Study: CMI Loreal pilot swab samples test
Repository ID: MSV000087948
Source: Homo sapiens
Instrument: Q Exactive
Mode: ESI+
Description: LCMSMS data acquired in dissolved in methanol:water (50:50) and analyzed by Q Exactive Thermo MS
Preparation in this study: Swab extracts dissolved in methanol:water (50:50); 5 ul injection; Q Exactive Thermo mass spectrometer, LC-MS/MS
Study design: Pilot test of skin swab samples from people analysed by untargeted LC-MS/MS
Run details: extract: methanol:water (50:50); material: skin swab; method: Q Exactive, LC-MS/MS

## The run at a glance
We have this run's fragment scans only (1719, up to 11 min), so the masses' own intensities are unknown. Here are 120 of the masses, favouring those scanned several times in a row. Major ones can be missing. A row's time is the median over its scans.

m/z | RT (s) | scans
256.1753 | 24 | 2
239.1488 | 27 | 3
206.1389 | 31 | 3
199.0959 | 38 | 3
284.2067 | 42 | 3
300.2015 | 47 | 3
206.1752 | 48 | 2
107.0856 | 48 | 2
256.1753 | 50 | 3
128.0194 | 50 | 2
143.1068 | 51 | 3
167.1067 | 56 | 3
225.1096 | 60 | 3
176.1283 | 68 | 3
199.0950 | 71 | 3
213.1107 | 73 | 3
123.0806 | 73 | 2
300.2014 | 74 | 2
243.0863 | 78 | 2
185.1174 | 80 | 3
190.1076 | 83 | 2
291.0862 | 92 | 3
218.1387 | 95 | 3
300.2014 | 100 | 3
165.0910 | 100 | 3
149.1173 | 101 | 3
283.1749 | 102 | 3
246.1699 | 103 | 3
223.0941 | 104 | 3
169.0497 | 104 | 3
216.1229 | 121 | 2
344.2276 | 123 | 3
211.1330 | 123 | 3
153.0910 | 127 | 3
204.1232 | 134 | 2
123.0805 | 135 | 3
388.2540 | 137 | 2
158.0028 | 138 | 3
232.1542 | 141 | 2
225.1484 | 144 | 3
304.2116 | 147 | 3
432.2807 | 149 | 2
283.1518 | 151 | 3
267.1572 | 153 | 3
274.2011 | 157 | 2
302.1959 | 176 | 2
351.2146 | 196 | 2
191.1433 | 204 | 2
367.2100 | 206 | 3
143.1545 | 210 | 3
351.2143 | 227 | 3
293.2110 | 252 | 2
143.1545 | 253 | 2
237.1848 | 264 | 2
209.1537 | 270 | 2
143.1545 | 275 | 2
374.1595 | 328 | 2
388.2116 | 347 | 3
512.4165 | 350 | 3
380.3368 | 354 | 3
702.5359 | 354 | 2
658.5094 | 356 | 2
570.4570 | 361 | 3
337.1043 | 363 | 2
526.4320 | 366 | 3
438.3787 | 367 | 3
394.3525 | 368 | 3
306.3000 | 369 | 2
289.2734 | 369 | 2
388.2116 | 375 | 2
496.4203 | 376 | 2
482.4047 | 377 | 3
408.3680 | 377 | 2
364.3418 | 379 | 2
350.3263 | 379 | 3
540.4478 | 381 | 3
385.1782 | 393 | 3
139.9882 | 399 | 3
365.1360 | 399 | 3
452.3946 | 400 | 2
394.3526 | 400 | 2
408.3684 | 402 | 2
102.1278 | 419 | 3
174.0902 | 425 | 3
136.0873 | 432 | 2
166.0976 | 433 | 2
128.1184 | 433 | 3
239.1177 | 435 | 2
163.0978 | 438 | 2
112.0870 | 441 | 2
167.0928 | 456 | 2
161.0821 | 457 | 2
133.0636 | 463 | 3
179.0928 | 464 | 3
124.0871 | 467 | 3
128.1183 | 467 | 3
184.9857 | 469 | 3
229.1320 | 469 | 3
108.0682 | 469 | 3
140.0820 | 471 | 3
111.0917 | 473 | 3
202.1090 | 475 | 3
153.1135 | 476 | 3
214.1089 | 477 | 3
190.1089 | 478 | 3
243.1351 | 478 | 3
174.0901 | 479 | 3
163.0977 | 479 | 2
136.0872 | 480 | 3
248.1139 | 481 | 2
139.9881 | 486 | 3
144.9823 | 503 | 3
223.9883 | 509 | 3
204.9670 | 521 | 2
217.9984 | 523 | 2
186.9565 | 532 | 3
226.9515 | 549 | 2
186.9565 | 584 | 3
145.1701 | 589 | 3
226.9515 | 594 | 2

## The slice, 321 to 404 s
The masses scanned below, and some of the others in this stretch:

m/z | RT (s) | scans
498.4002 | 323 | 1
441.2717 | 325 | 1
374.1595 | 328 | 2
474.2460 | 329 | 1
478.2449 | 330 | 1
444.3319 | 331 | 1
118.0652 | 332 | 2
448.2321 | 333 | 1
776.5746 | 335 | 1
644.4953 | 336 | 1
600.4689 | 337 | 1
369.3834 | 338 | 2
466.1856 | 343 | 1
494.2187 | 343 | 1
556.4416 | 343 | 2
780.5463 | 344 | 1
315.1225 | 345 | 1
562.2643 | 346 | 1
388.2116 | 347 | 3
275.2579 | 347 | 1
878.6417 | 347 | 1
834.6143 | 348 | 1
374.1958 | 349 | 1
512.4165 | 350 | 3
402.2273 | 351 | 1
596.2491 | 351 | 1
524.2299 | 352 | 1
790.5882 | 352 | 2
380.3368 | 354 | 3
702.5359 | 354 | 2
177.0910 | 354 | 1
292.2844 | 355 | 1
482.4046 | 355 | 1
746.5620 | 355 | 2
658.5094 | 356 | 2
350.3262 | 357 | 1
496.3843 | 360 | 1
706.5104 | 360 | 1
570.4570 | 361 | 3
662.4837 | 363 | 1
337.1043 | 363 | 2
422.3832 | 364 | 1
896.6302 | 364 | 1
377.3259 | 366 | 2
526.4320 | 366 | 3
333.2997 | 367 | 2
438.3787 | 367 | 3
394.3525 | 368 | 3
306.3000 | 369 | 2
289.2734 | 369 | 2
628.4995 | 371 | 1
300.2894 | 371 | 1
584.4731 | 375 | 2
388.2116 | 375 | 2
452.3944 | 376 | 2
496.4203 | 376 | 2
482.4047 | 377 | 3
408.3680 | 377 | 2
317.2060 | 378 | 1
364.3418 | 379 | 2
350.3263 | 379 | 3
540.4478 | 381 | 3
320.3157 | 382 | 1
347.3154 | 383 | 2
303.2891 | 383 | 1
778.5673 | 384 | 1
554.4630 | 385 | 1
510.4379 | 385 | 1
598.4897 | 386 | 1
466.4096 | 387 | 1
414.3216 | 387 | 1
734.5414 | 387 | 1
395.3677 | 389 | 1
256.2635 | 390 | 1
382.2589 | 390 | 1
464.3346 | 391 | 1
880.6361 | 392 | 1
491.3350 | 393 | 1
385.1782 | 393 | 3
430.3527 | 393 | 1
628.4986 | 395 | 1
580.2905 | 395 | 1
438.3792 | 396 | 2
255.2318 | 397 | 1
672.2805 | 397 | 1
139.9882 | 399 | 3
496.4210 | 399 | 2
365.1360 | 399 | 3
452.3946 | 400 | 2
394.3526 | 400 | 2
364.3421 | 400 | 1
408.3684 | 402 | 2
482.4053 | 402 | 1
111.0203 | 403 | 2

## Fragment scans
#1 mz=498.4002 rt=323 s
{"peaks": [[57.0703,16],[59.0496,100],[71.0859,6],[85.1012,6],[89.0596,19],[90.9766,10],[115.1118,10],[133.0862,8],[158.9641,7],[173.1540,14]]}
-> C25H56NO8+; most likely C25H52O8 as [M+NH4]+. No structure assigned. (p = 0.74). Class: Organooxygen compounds.
Annotated peaks:
m/z 57.0703 C4H9+
m/z 59.0496 C3H7O+
m/z 71.0859 C5H11+
m/z 85.1012 C6H13+
m/z 89.0596 C4H9O2+
m/z 115.1118 C7H15O+
m/z 133.0862 C6H13O3+
m/z 173.1540 C10H21O2+

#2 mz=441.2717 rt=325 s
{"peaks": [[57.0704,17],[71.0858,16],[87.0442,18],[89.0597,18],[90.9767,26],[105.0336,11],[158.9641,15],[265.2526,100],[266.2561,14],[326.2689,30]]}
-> By mass alone: 89.0597 C4H9O2+, 87.0442 C4H7O2+, 71.0858 C5H11+, 57.0704 C4H9+. Possible markers: 89.0597 (polyethylene glycol unit).

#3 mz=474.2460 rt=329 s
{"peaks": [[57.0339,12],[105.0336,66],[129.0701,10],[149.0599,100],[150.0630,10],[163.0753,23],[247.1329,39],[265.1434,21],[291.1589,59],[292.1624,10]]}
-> Candidate ion formulas, none certain: C19H41NO10P+ 0.60; C24H37NNaO7+ 0.14. Under C19H41NO10P+: assigned product ions: 291.1589 C17H23O4+, 247.1329 C15H19O3+, 163.0753 C10H11O2+, 149.0599 C9H9O2+, 129.0701 C10H9+, 105.0336 C7H5O+, 57.0339 C3H5O+.

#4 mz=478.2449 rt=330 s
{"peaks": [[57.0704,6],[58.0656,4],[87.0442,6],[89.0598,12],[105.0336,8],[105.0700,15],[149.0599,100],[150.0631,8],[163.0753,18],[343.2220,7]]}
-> Ion formula probably C26H32N5O4+. (p = 0.56).
Annotated peaks:
m/z 57.0704 C4H9+
m/z 58.0656 C3H8N+
m/z 87.0442 C4H7O2+
m/z 105.0336 C7H5O+
m/z 105.0700 C8H9+
m/z 149.0599 C9H9O2+
m/z 163.0753 C10H11O2+

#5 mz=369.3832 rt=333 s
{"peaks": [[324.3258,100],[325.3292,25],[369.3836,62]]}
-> Likely Stearamidopropyl dimethylamine, CCCCCCCCCCCCCCCCCC(=O)NCCCN(C)C or a close isomer (C23H48N2O, [M+H]+). (p = 0.78).
Annotated peaks:
m/z 324.3258 C21H42NO+
m/z 369.3836 C23H49N2O+ (precursor)

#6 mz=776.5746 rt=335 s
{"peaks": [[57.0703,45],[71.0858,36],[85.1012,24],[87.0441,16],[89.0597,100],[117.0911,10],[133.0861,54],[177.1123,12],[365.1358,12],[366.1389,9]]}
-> C38H82NO14+; most likely C38H78O14 as [M+NH4]+. No structure assigned. (p = 0.85). Class: Organooxygen compounds.
Annotated peaks:
m/z 57.0703 C4H9+
m/z 71.0858 C5H11+
m/z 85.1012 C6H13+
m/z 87.0441 C4H7O2+
m/z 89.0597 C4H9O2+
m/z 117.0911 C6H13O2+
m/z 133.0861 C6H13O3+
m/z 177.1123 C8H17O4+
m/z 366.1389 C14H24NO10+

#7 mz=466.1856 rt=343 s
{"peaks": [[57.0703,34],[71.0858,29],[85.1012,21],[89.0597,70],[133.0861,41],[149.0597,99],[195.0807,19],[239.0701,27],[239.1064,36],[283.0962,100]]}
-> C26H28NO7+; most likely C26H24O7 as [M+NH4]+. No structure assigned. A better scan would help confirm this. (p = 0.90).
Annotated peaks:
m/z 57.0703 C4H9+
m/z 71.0858 C5H11+
m/z 85.1012 C6H13+
m/z 149.0597 C9H9O2+
m/z 195.0807 C14H11O+
m/z 239.0701 C15H11O3+
m/z 239.1064 C16H15O2+
m/z 283.0962 C17H15O4+

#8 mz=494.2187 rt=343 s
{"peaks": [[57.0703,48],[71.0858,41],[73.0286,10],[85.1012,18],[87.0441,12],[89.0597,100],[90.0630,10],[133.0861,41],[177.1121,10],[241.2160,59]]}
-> By mass alone: 133.0861 C6H13O3+, 89.0597 C4H9O2+, 87.0441 C4H7O2+, 85.1012 C6H13+, 73.0286 C3H5O2+, 71.0858 C5H11+, 57.0703 C4H9+. Possible markers: 133.0861 (polyethylene glycol unit), 89.0597 (polyethylene glycol unit).

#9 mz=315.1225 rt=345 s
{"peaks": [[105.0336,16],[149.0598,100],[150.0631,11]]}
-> Tentatively Diethylene glycol dibenzoate, O=C(OCCOCCOC(=O)c1ccccc1)c1ccccc1 (C18H18O5, [M+H]+). (p = 0.56).
Candidates for C18H18O5 [M+H]+, with the chance of each:
0.56 Diethylene glycol dibenzoate, O=C(OCCOCCOC(=O)c1ccccc1)c1ccccc1
0.44 something else
Annotated peaks:
m/z 105.0336 C7H5O+
m/z 149.0598 C9H9O2+

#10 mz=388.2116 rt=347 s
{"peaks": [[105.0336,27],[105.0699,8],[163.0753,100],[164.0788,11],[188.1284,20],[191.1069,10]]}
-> Ion formula probably C22H30NO5+. (p = 0.90).
Annotated peaks:
m/z 105.0336 C7H5O+
m/z 105.0699 C8H9+
m/z 163.0753 C10H11O2+
m/z 188.1284 C9H18NO3+
m/z 191.1069 C12H15O2+

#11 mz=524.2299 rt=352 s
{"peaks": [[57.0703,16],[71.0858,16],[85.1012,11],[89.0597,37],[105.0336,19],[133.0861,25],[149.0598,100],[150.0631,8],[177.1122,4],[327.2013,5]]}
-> By mass alone: 133.0861 C6H13O3+, 89.0597 C4H9O2+, 85.1012 C6H13+, 71.0858 C5H11+, 57.0703 C4H9+. Possible markers: 133.0861 (polyethylene glycol unit), 89.0597 (polyethylene glycol unit).

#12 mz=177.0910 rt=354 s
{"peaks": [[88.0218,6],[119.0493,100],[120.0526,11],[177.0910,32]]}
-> C11H13O2+; most likely C11H12O2 as [M+H]+. No structure assigned. (p = 0.73).
Annotated peaks:
m/z 119.0493 C8H7O+
m/z 177.0910 C11H13O2+ (precursor)

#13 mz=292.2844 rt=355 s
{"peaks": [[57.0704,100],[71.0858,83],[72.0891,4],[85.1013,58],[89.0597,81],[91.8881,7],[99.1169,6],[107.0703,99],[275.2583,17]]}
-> Likely 2-(2-dodecoxyethoxy)ethanol, CCCCCCCCCCCCOCCOCCO or a close isomer (C16H34O3, [M+NH4]+). (p = 0.75). Class: Organooxygen compounds.
Annotated peaks:
m/z 57.0704 C4H9+
m/z 71.0858 C5H11+
m/z 85.1013 C6H13+
m/z 99.1169 C7H15+
m/z 107.0703 C4H11O3+
m/z 275.2583 C16H35O3+

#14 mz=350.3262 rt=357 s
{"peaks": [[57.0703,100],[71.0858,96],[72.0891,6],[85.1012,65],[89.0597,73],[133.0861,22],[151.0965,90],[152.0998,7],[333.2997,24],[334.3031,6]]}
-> [M+NH4]+ of C19H40O4; a weak lead is 2-[2-(2-tridecoxyethoxy)ethoxy]ethanol, CCCCCCCCCCCCCOCCOCCOCCO or something close to it. (p = 0.59). Class: Organooxygen compounds.
Annotated peaks:
m/z 57.0703 C4H9+
m/z 71.0858 C5H11+
m/z 85.1012 C6H13+
m/z 151.0965 C6H15O4+
m/z 333.2997 C19H41O4+

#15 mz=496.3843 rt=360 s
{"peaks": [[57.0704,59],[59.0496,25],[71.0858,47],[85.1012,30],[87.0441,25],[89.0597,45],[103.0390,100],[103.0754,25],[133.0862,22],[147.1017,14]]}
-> [M+NH4]+ of C25H50O8; a weak lead is CCCCCCCCCCCCCOCCOCCOCCOCCOCCOCC(=O)O or something close to it. (p = 0.60). Class: Carboxylic acids and derivatives.
Annotated peaks:
m/z 57.0704 C4H9+
m/z 59.0496 C3H7O+
m/z 71.0858 C5H11+
m/z 85.1012 C6H13+
m/z 87.0441 C4H7O2+
m/z 89.0597 C4H9O2+
m/z 103.0390 C4H7O3+
m/z 103.0754 C5H11O2+
m/z 133.0862 C6H13O3+
m/z 147.1017 C7H15O3+

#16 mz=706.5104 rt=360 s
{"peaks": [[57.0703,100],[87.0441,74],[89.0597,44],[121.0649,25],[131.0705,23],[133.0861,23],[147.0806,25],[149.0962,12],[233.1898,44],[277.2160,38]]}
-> C37H72NO11+; most likely C37H68O11 as [M+NH4]+. No structure assigned. (p = 0.89).
Annotated peaks:
m/z 57.0703 C4H9+
m/z 87.0441 C4H7O2+
m/z 121.0649 C8H9O+
m/z 131.0705 C6H11O3+
m/z 147.0806 C10H11O+
m/z 149.0962 C10H13O+
m/z 233.1898 C16H25O+
m/z 277.2160 C18H29O2+

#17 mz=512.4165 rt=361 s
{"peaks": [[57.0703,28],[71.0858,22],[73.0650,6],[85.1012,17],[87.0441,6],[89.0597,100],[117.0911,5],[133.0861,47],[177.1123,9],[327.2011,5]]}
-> [M+NH4]+ of C26H54O8; a weak lead is Dodecylheptaglycol, CCCCCCCCCCCCOCCOCCOCCOCCOCCOCCOCCO or something close to it. (p = 0.54). Class: Organooxygen compounds.
Annotated peaks:
m/z 57.0703 C4H9+
m/z 71.0858 C5H11+
m/z 73.0650 C4H9O+
m/z 85.1012 C6H13+
m/z 87.0441 C4H7O2+
m/z 89.0597 C4H9O2+
m/z 117.0911 C6H13O2+
m/z 133.0861 C6H13O3+
m/z 177.1123 C8H17O4+
m/z 327.2011 C14H31O8+

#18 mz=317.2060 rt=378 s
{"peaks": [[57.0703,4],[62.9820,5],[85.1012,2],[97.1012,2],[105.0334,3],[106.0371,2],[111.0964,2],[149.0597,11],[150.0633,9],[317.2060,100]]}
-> By mass alone: 97.1012 C7H13+, 85.1012 C6H13+, 57.0703 C4H9+.

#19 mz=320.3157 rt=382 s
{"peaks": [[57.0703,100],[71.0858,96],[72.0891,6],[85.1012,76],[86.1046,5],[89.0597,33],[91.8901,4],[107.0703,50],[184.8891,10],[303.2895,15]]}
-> C18H42NO3+; most likely C18H38O3 as [M+NH4]+. No structure assigned. (p = 0.85). Class: Organooxygen compounds.
Candidates for C18H38O3 [M+NH4]+, with the chance of each:
0.24 1-(1-dodecoxypropan-2-yloxy)propan-2-ol, CCCCCCCCCCCCOCC(C)OCC(C)O
0.76 something else
Annotated peaks:
m/z 57.0703 C4H9+
m/z 71.0858 C5H11+
m/z 85.1012 C6H13+
m/z 107.0703 C4H11O3+
m/z 303.2895 C18H39O3+

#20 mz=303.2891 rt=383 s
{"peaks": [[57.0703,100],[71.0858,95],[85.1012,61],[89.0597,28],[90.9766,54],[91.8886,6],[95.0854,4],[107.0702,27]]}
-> Comes out with scan 19, and the two masses fit one molecule, C18H38O3, as [M+NH4]+ there and [M+H]+ here. [M+H]+ of C18H38O3; a weak lead is 1-(1-dodecoxypropan-2-yloxy)propan-2-ol, CCCCCCCCCCCCOCC(C)OCC(C)O or something close to it. (p = 0.51). Class: Organooxygen compounds.
Annotated peaks:
m/z 57.0703 C4H9+
m/z 71.0858 C5H11+
m/z 85.1012 C6H13+
m/z 95.0854 C7H11+
m/z 107.0702 C4H11O3+

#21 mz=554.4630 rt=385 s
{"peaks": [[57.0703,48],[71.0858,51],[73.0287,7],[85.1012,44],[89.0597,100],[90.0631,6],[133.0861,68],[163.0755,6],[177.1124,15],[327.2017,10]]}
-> C29H64NO8+; most likely C29H60O8 as [M+NH4]+. No structure assigned. (p = 0.98). Class: Organooxygen compounds.
Candidates for C29H60O8 [M+NH4]+, with the chance of each:
0.56 CCCCCCCCCCCCCCCOCCOCCOCCOCCOCCOCCOCCO
0.44 something else
Annotated peaks:
m/z 57.0703 C4H9+
m/z 71.0858 C5H11+
m/z 73.0287 C3H5O2+
m/z 85.1012 C6H13+
m/z 163.0755 C10H11O2+
m/z 327.2017 C14H31O8+

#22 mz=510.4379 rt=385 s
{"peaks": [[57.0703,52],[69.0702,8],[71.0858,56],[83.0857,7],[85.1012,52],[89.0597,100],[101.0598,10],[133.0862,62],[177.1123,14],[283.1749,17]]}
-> [M+NH4]+ of C27H56O7; a weak lead is CCCCCCCCCCCCCCCOCCOCCOCCOCCOCCOCCO or something close to it. (p = 0.52). Class: Organooxygen compounds.
Candidates for C27H56O7 [M+NH4]+, with the chance of each:
0.36 CCCCCCCCCCCCCCCOCCOCCOCCOCCOCCOCCO
0.05 CCCCCCCCCCCCOCCOCCOCCOCCOCCOCCOC(C)C
0.59 something else
Annotated peaks:
m/z 57.0703 C4H9+
m/z 69.0702 C5H9+
m/z 71.0858 C5H11+
m/z 83.0857 C6H11+
m/z 85.1012 C6H13+
m/z 101.0598 C5H9O2+
m/z 283.1749 C12H27O7+

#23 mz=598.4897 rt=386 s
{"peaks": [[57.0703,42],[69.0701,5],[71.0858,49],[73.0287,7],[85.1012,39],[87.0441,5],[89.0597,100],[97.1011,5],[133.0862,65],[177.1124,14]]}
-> C31H68NO9+; most likely C31H64O9 as [M+NH4]+. No structure assigned. (p = 0.98). Class: Organooxygen compounds.
Candidates for C31H64O9 [M+NH4]+, with the chance of each:
0.54 CCCCCCCCCCCCCCCOCCOCCOCCOCCOCCOCCOCCOCCO
0.46 something else
Annotated peaks:
m/z 57.0703 C4H9+
m/z 69.0701 C5H9+
m/z 71.0858 C5H11+
m/z 73.0287 C3H5O2+
m/z 85.1012 C6H13+
m/z 87.0441 C4H7O2+
m/z 97.1011 C7H13+

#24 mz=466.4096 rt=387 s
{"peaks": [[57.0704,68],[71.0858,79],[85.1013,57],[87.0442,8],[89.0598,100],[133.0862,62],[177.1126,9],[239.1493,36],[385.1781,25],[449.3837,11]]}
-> C25H56NO6+; most likely C25H52O6 as [M+NH4]+. No structure assigned. (p = 0.92). Class: Organooxygen compounds.
Annotated peaks:
m/z 57.0704 C4H9+
m/z 71.0858 C5H11+
m/z 85.1013 C6H13+
m/z 87.0442 C4H7O2+
m/z 239.1493 C10H23O6+
m/z 449.3837 C25H53O6+

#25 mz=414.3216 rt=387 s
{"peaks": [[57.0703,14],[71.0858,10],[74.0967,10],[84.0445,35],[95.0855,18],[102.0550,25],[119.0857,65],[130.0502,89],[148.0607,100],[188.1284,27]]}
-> [M+H]+ of C23H43NO5; a weak lead is Glu-C18:0, CCCCCCCCCCCCCCCCCC(=O)NC(CCC(=O)O)C(=O)O or something close to it. (p = 0.56). Class: Carboxylic acids and derivatives.
Annotated peaks:
m/z 57.0703 C4H9+
m/z 71.0858 C5H11+
m/z 74.0967 C4H12N+
m/z 84.0445 C4H6NO+
m/z 95.0855 C7H11+
m/z 102.0550 C4H8NO2+
m/z 119.0857 C9H11+
m/z 130.0502 C5H8NO3+
m/z 148.0607 C5H10NO4+
m/z 188.1284 C9H18NO3+

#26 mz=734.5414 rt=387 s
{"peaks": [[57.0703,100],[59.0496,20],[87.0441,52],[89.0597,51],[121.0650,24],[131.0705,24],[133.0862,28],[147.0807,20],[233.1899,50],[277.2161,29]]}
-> C39H76NO11+; most likely C39H72O11 as [M+NH4]+. No structure assigned. (p = 0.90).
Annotated peaks:
m/z 57.0703 C4H9+
m/z 59.0496 C3H7O+
m/z 87.0441 C4H7O2+
m/z 121.0650 C8H9O+
m/z 131.0705 C6H11O3+
m/z 147.0807 C10H11O+
m/z 233.1899 C16H25O+
m/z 277.2161 C18H29O2+

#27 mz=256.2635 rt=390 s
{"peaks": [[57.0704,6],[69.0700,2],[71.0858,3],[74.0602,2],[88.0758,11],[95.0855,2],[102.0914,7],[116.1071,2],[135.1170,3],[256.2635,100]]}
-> Tentative: Palmitamide (C16H33NO, [M+H]+), CCCCCCCCCCCCCCCC(N)=O, or a close isomer. The spectrum does not place double bonds or branches.
Annotated peaks:
m/z 57.0704 C4H9+
m/z 69.0700 C5H9+
m/z 71.0858 C5H11+
m/z 74.0602 C3H8NO+
m/z 88.0758 C4H10NO+
m/z 95.0855 C7H11+
m/z 102.0914 C5H12NO+
m/z 116.1071 C6H14NO+
m/z 256.2635 C16H34NO+ (precursor)

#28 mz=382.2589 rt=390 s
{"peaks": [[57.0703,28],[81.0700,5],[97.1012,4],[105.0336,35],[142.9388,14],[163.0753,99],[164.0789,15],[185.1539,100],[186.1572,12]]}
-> C21H36NO5+; most likely C21H32O5 as [M+NH4]+. No structure assigned. (p = 0.96). Class: Benzene and substituted derivatives.
Candidates for C21H32O5 [M+NH4]+, with the chance of each:
0.34 1-[2-(2-ethylhexanoyloxy)propoxy]propan-2-yl benzoate, CCCCC(CC)C(=O)OC(C)COCC(C)OC(=O)c1ccccc1
0.04 CCCCC(CC)C(=O)OC(C)COC(C)COC(=O)c1ccccc1 (in silico)
0.62 something else
Annotated peaks:
m/z 57.0703 C4H9+
m/z 81.0700 C6H9+
m/z 97.1012 C7H13+
m/z 105.0336 C7H5O+
m/z 163.0753 C10H11O2+
m/z 185.1539 C11H21O2+

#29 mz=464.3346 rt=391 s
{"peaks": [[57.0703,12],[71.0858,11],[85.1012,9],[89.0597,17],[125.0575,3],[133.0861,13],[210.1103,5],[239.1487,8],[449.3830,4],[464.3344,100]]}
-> Ion formula probably C25H47NNaO5+. (p = 0.58).
Annotated peaks:
m/z 57.0703 C4H9+
m/z 71.0858 C5H11+
m/z 85.1012 C6H13+
m/z 125.0575 C5H10NaO2+
m/z 210.1103 C9H17NNaO3+
m/z 464.3344 C25H47NNaO5+ (precursor)

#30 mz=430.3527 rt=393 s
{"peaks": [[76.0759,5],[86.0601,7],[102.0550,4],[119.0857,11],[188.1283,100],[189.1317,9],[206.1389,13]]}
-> The ion is C24H48NO5+. (p = 0.98).
Annotated peaks:
m/z 76.0759 C3H10NO+
m/z 86.0601 C4H8NO+
m/z 102.0550 C4H8NO2+
m/z 119.0857 C9H11+
m/z 188.1283 C9H18NO3+
m/z 206.1389 C9H20NO4+

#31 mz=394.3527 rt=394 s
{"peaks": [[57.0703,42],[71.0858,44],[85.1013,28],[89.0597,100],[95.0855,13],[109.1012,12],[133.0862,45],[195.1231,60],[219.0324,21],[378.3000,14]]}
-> C21H48NO5+; most likely C21H44O5 as [M+NH4]+. No structure assigned. (p = 0.94). Class: Organooxygen compounds.
Annotated peaks:
m/z 57.0703 C4H9+
m/z 71.0858 C5H11+
m/z 85.1013 C6H13+
m/z 95.0855 C7H11+
m/z 109.1012 C8H13+
m/z 195.1231 C8H19O5+

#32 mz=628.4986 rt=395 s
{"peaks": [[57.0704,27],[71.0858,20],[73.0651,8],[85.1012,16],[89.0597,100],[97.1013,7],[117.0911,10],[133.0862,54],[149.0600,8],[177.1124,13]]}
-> Level 3: related to the [M+NH4]+ ion of Polidocanol, CCCCCCCCCCCCOCCOCCOCCOCCOCCOCCOCCOCCOCCO, with +C2H4 (+28.0313 Da). Ion C32H70NO10+, neutral C32H66O10. The formula is firmer than the structure.
Annotated peaks:
m/z 57.0704 C4H9+
m/z 71.0858 C5H11+
m/z 73.0651 C4H9O+
m/z 85.1012 C6H13+
m/z 89.0597 C4H9O2+
m/z 97.1013 C7H13+
m/z 117.0911 C6H13O2+
m/z 133.0862 C6H13O3+
m/z 177.1124 C8H17O4+

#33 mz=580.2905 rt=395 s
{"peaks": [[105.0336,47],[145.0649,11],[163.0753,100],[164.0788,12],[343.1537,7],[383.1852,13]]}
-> Candidate ion formulas, none certain: C33H42NO8+ 0.81. Top candidate: [M+H]+ of C33H41NO8. Under C33H42NO8+: peaks explained: 383.1852 C23H27O5+, 343.1537 C20H23O5+, 163.0753 C10H11O2+, 145.0649 C10H9O+, 105.0336 C7H5O+.

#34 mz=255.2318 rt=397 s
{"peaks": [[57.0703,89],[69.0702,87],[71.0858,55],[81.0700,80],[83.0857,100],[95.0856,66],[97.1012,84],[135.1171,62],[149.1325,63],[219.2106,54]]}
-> The ion is C16H31O2+. (p = 1.00). Class: Fatty Acyls.
Annotated peaks:
m/z 57.0703 C4H9+
m/z 69.0702 C5H9+
m/z 71.0858 C5H11+
m/z 81.0700 C6H9+
m/z 83.0857 C6H11+
m/z 95.0856 C7H11+
m/z 97.1012 C7H13+
m/z 135.1171 C10H15+
m/z 219.2106 C16H27+

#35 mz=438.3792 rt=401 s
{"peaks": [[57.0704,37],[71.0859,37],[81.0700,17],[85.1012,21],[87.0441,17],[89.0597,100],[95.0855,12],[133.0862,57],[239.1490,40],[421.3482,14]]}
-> C23H52NO6+; most likely C23H48O6 as [M+NH4]+. No structure assigned. (p = 0.94).
Annotated peaks:
m/z 57.0704 C4H9+
m/z 71.0859 C5H11+
m/z 81.0700 C6H9+
m/z 85.1012 C6H13+
m/z 87.0441 C4H7O2+
m/z 95.0855 C7H11+
m/z 239.1490 C10H23O6+

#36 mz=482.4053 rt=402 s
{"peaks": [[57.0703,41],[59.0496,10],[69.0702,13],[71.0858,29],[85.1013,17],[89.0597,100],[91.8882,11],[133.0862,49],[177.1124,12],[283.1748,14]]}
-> C25H56NO7+; most likely C25H52O7 as [M+NH4]+. No structure assigned. (p = 0.93). Class: Organooxygen compounds.
Annotated peaks:
m/z 57.0703 C4H9+
m/z 59.0496 C3H7O+
m/z 69.0702 C5H9+
m/z 71.0858 C5H11+
m/z 85.1013 C6H13+
m/z 283.1748 C12H27O7+

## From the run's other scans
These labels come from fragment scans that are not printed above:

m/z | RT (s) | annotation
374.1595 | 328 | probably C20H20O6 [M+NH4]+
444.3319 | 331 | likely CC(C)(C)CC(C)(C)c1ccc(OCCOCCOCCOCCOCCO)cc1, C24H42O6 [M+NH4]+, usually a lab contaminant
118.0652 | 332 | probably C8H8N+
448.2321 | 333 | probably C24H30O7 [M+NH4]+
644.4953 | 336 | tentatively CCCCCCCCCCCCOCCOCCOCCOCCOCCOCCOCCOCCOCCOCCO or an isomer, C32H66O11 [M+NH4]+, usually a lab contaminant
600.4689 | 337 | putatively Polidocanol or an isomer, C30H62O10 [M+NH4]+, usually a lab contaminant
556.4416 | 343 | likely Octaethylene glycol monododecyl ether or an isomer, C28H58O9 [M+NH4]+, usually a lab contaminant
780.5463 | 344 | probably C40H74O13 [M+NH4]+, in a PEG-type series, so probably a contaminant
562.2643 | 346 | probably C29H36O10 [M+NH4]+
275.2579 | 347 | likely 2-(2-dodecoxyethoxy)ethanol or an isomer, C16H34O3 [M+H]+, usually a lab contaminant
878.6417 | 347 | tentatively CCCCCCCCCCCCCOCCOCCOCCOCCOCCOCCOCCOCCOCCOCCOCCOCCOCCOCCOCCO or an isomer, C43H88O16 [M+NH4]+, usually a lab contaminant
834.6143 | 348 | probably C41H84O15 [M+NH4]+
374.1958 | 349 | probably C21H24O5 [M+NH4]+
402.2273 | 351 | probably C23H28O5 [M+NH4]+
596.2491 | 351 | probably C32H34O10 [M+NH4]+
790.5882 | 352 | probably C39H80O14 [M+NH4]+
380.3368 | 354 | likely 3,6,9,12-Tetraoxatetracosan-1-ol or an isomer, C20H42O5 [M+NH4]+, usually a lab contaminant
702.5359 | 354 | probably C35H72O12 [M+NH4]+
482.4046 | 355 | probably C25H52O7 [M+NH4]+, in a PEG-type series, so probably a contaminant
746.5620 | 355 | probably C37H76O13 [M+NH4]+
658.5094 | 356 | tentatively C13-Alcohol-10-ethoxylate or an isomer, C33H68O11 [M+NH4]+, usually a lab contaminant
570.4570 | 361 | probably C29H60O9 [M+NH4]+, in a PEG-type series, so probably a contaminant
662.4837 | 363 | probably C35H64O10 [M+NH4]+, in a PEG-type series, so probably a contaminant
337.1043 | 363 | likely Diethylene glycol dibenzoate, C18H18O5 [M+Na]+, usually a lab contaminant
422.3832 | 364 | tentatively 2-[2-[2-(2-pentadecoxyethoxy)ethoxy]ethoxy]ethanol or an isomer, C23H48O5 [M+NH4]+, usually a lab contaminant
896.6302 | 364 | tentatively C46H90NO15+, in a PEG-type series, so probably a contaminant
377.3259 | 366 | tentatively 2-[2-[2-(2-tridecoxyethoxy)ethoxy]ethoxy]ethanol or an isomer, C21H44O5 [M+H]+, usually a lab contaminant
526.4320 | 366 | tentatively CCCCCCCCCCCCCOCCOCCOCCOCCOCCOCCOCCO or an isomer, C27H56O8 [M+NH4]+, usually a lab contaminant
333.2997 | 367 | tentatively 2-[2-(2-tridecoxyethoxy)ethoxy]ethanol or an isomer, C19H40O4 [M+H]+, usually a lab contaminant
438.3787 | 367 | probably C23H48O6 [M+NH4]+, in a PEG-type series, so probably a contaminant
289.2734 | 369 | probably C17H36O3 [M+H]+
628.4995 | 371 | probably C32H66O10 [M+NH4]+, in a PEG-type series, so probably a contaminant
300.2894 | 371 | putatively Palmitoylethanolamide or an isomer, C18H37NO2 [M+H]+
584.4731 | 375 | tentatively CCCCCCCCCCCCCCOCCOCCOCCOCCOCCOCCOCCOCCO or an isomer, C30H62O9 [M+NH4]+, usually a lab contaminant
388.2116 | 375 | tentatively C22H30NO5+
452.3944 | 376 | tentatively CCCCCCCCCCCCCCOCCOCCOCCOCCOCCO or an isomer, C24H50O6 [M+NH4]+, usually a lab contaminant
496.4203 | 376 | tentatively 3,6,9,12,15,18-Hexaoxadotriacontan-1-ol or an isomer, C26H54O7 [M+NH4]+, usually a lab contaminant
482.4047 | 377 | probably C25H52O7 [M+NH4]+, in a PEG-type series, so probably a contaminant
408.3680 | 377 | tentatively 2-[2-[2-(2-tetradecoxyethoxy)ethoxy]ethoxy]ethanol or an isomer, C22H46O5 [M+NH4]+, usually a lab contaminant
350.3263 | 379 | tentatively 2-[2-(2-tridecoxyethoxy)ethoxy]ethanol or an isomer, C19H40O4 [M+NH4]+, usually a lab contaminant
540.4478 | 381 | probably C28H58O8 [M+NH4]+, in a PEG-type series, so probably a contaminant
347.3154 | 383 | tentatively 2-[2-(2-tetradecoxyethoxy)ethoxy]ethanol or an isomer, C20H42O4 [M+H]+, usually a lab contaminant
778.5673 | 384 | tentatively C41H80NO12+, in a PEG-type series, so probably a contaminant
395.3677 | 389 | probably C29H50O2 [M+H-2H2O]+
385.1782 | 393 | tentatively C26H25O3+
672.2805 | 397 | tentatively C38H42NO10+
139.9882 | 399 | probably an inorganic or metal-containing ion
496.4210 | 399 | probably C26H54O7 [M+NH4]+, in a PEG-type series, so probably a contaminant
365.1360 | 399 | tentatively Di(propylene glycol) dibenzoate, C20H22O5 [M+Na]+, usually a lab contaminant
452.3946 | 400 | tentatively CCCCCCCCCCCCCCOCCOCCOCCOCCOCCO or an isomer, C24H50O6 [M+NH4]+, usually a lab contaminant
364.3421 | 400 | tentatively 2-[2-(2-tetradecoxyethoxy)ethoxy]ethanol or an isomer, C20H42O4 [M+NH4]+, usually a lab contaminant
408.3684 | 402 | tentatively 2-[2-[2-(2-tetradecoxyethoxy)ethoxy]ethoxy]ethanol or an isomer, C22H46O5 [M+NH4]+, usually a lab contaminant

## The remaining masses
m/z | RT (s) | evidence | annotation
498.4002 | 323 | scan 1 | probably C25H52O8 [M+NH4]+
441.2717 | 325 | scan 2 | no label
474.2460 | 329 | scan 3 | no label
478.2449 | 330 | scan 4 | tentatively C26H32N5O4+
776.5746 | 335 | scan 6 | probably C38H78O14 [M+NH4]+, in a PEG-type series, so probably a contaminant
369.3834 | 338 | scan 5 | likely Stearamidopropyl dimethylamine or an isomer, C23H48N2O [M+H]+, usually a lab contaminant
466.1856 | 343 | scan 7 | probably C26H24O7 [M+NH4]+
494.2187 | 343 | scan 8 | no label
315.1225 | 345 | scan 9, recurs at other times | tentatively Diethylene glycol dibenzoate, C18H18O5 [M+H]+, usually a lab contaminant (perhaps background, or a peak's tail)
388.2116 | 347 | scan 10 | tentatively C22H30NO5+
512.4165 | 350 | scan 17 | tentatively Dodecylheptaglycol or an isomer, C26H54O8 [M+NH4]+, usually a lab contaminant
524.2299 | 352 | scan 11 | no label
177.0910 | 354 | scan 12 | probably C11H12O2 [M+H]+
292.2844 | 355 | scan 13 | likely 2-(2-dodecoxyethoxy)ethanol or an isomer, C16H34O3 [M+NH4]+, usually a lab contaminant
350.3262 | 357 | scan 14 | tentatively 2-[2-(2-tridecoxyethoxy)ethoxy]ethanol or an isomer, C19H40O4 [M+NH4]+, usually a lab contaminant
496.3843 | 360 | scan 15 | tentatively CCCCCCCCCCCCCOCCOCCOCCOCCOCCOCC(=O)O or an isomer, C25H50O8 [M+NH4]+, usually a lab contaminant
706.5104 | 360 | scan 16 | probably C37H68O11 [M+NH4]+, in a PEG-type series, so probably a contaminant
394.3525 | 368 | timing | probably [M+NH4]+ of the molecule that gives 377.3259 (C21H44O5), usually a lab contaminant
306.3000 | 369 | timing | probably [M+NH4]+ of the molecule that gives 289.2734 (C17H36O3)
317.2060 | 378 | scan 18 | no label
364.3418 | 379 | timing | probably [M+NH4]+ of the molecule that gives 347.3154 (tentatively 2-[2-(2-tetradecoxyethoxy)ethoxy]ethanol or an isomer), usually a lab contaminant
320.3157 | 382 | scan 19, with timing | probably [M+NH4]+ of the molecule that gives 303.2891 (tentatively 1-(1-dodecoxypropan-2-yloxy)propan-2-ol or an isomer), usually a lab contaminant
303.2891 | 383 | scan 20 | tentatively 1-(1-dodecoxypropan-2-yloxy)propan-2-ol or an isomer, C18H38O3 [M+H]+, usually a lab contaminant
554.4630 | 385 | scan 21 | probably C29H60O8 [M+NH4]+
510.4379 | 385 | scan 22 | tentatively CCCCCCCCCCCCCCCOCCOCCOCCOCCOCCOCCO or an isomer, C27H56O7 [M+NH4]+, usually a lab contaminant
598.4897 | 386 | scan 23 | probably C31H64O9 [M+NH4]+
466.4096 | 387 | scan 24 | probably C25H52O6 [M+NH4]+
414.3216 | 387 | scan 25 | tentatively Glu-C18:0 or an isomer, C23H43NO5 [M+H]+
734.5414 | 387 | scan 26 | probably C39H72O11 [M+NH4]+, in a PEG-type series, so probably a contaminant
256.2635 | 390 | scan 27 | tentatively Palmitamide or an isomer, C16H33NO [M+H]+, usually a lab contaminant
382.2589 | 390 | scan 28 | probably C21H32O5 [M+NH4]+
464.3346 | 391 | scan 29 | tentatively C25H47NNaO5+
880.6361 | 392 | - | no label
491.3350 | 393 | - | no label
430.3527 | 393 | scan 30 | C24H48NO5+
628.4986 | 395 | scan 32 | probably C32H66O10 [M+NH4]+, in a PEG-type series, so probably a contaminant
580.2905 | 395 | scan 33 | no label
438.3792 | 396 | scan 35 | probably C23H48O6 [M+NH4]+, in a PEG-type series, so probably a contaminant
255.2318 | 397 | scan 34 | C16H31O2+
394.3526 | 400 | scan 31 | probably C21H44O5 [M+NH4]+, in a PEG-type series, so probably a contaminant
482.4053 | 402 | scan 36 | probably C25H52O7 [M+NH4]+, in a PEG-type series, so probably a contaminant
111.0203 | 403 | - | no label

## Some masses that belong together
- At 366 s, 2 masses probably come from one molecule, tentatively 2-[2-[2-(2-tridecoxyethoxy)ethoxy]ethoxy]ethanol or an isomer (C21H44O5), usually a lab contaminant: 377.3259 [M+H]+ and 394.3525 [M+NH4]+.
- At 369 s, 2 masses probably come from one molecule, C17H36O3: 289.2734 [M+H]+ and 306.3000 [M+NH4]+.
- At 383 s, 2 masses probably come from one molecule, tentatively 2-[2-(2-tetradecoxyethoxy)ethoxy]ethanol or an isomer (C20H42O4), usually a lab contaminant: 347.3154 [M+H]+ and 364.3418 [M+NH4]+.
- At 383 s, 2 masses probably come from one molecule, tentatively 1-(1-dodecoxypropan-2-yloxy)propan-2-ol or an isomer (C18H38O3), usually a lab contaminant: 303.2891 [M+H]+ and 320.3157 [M+NH4]+.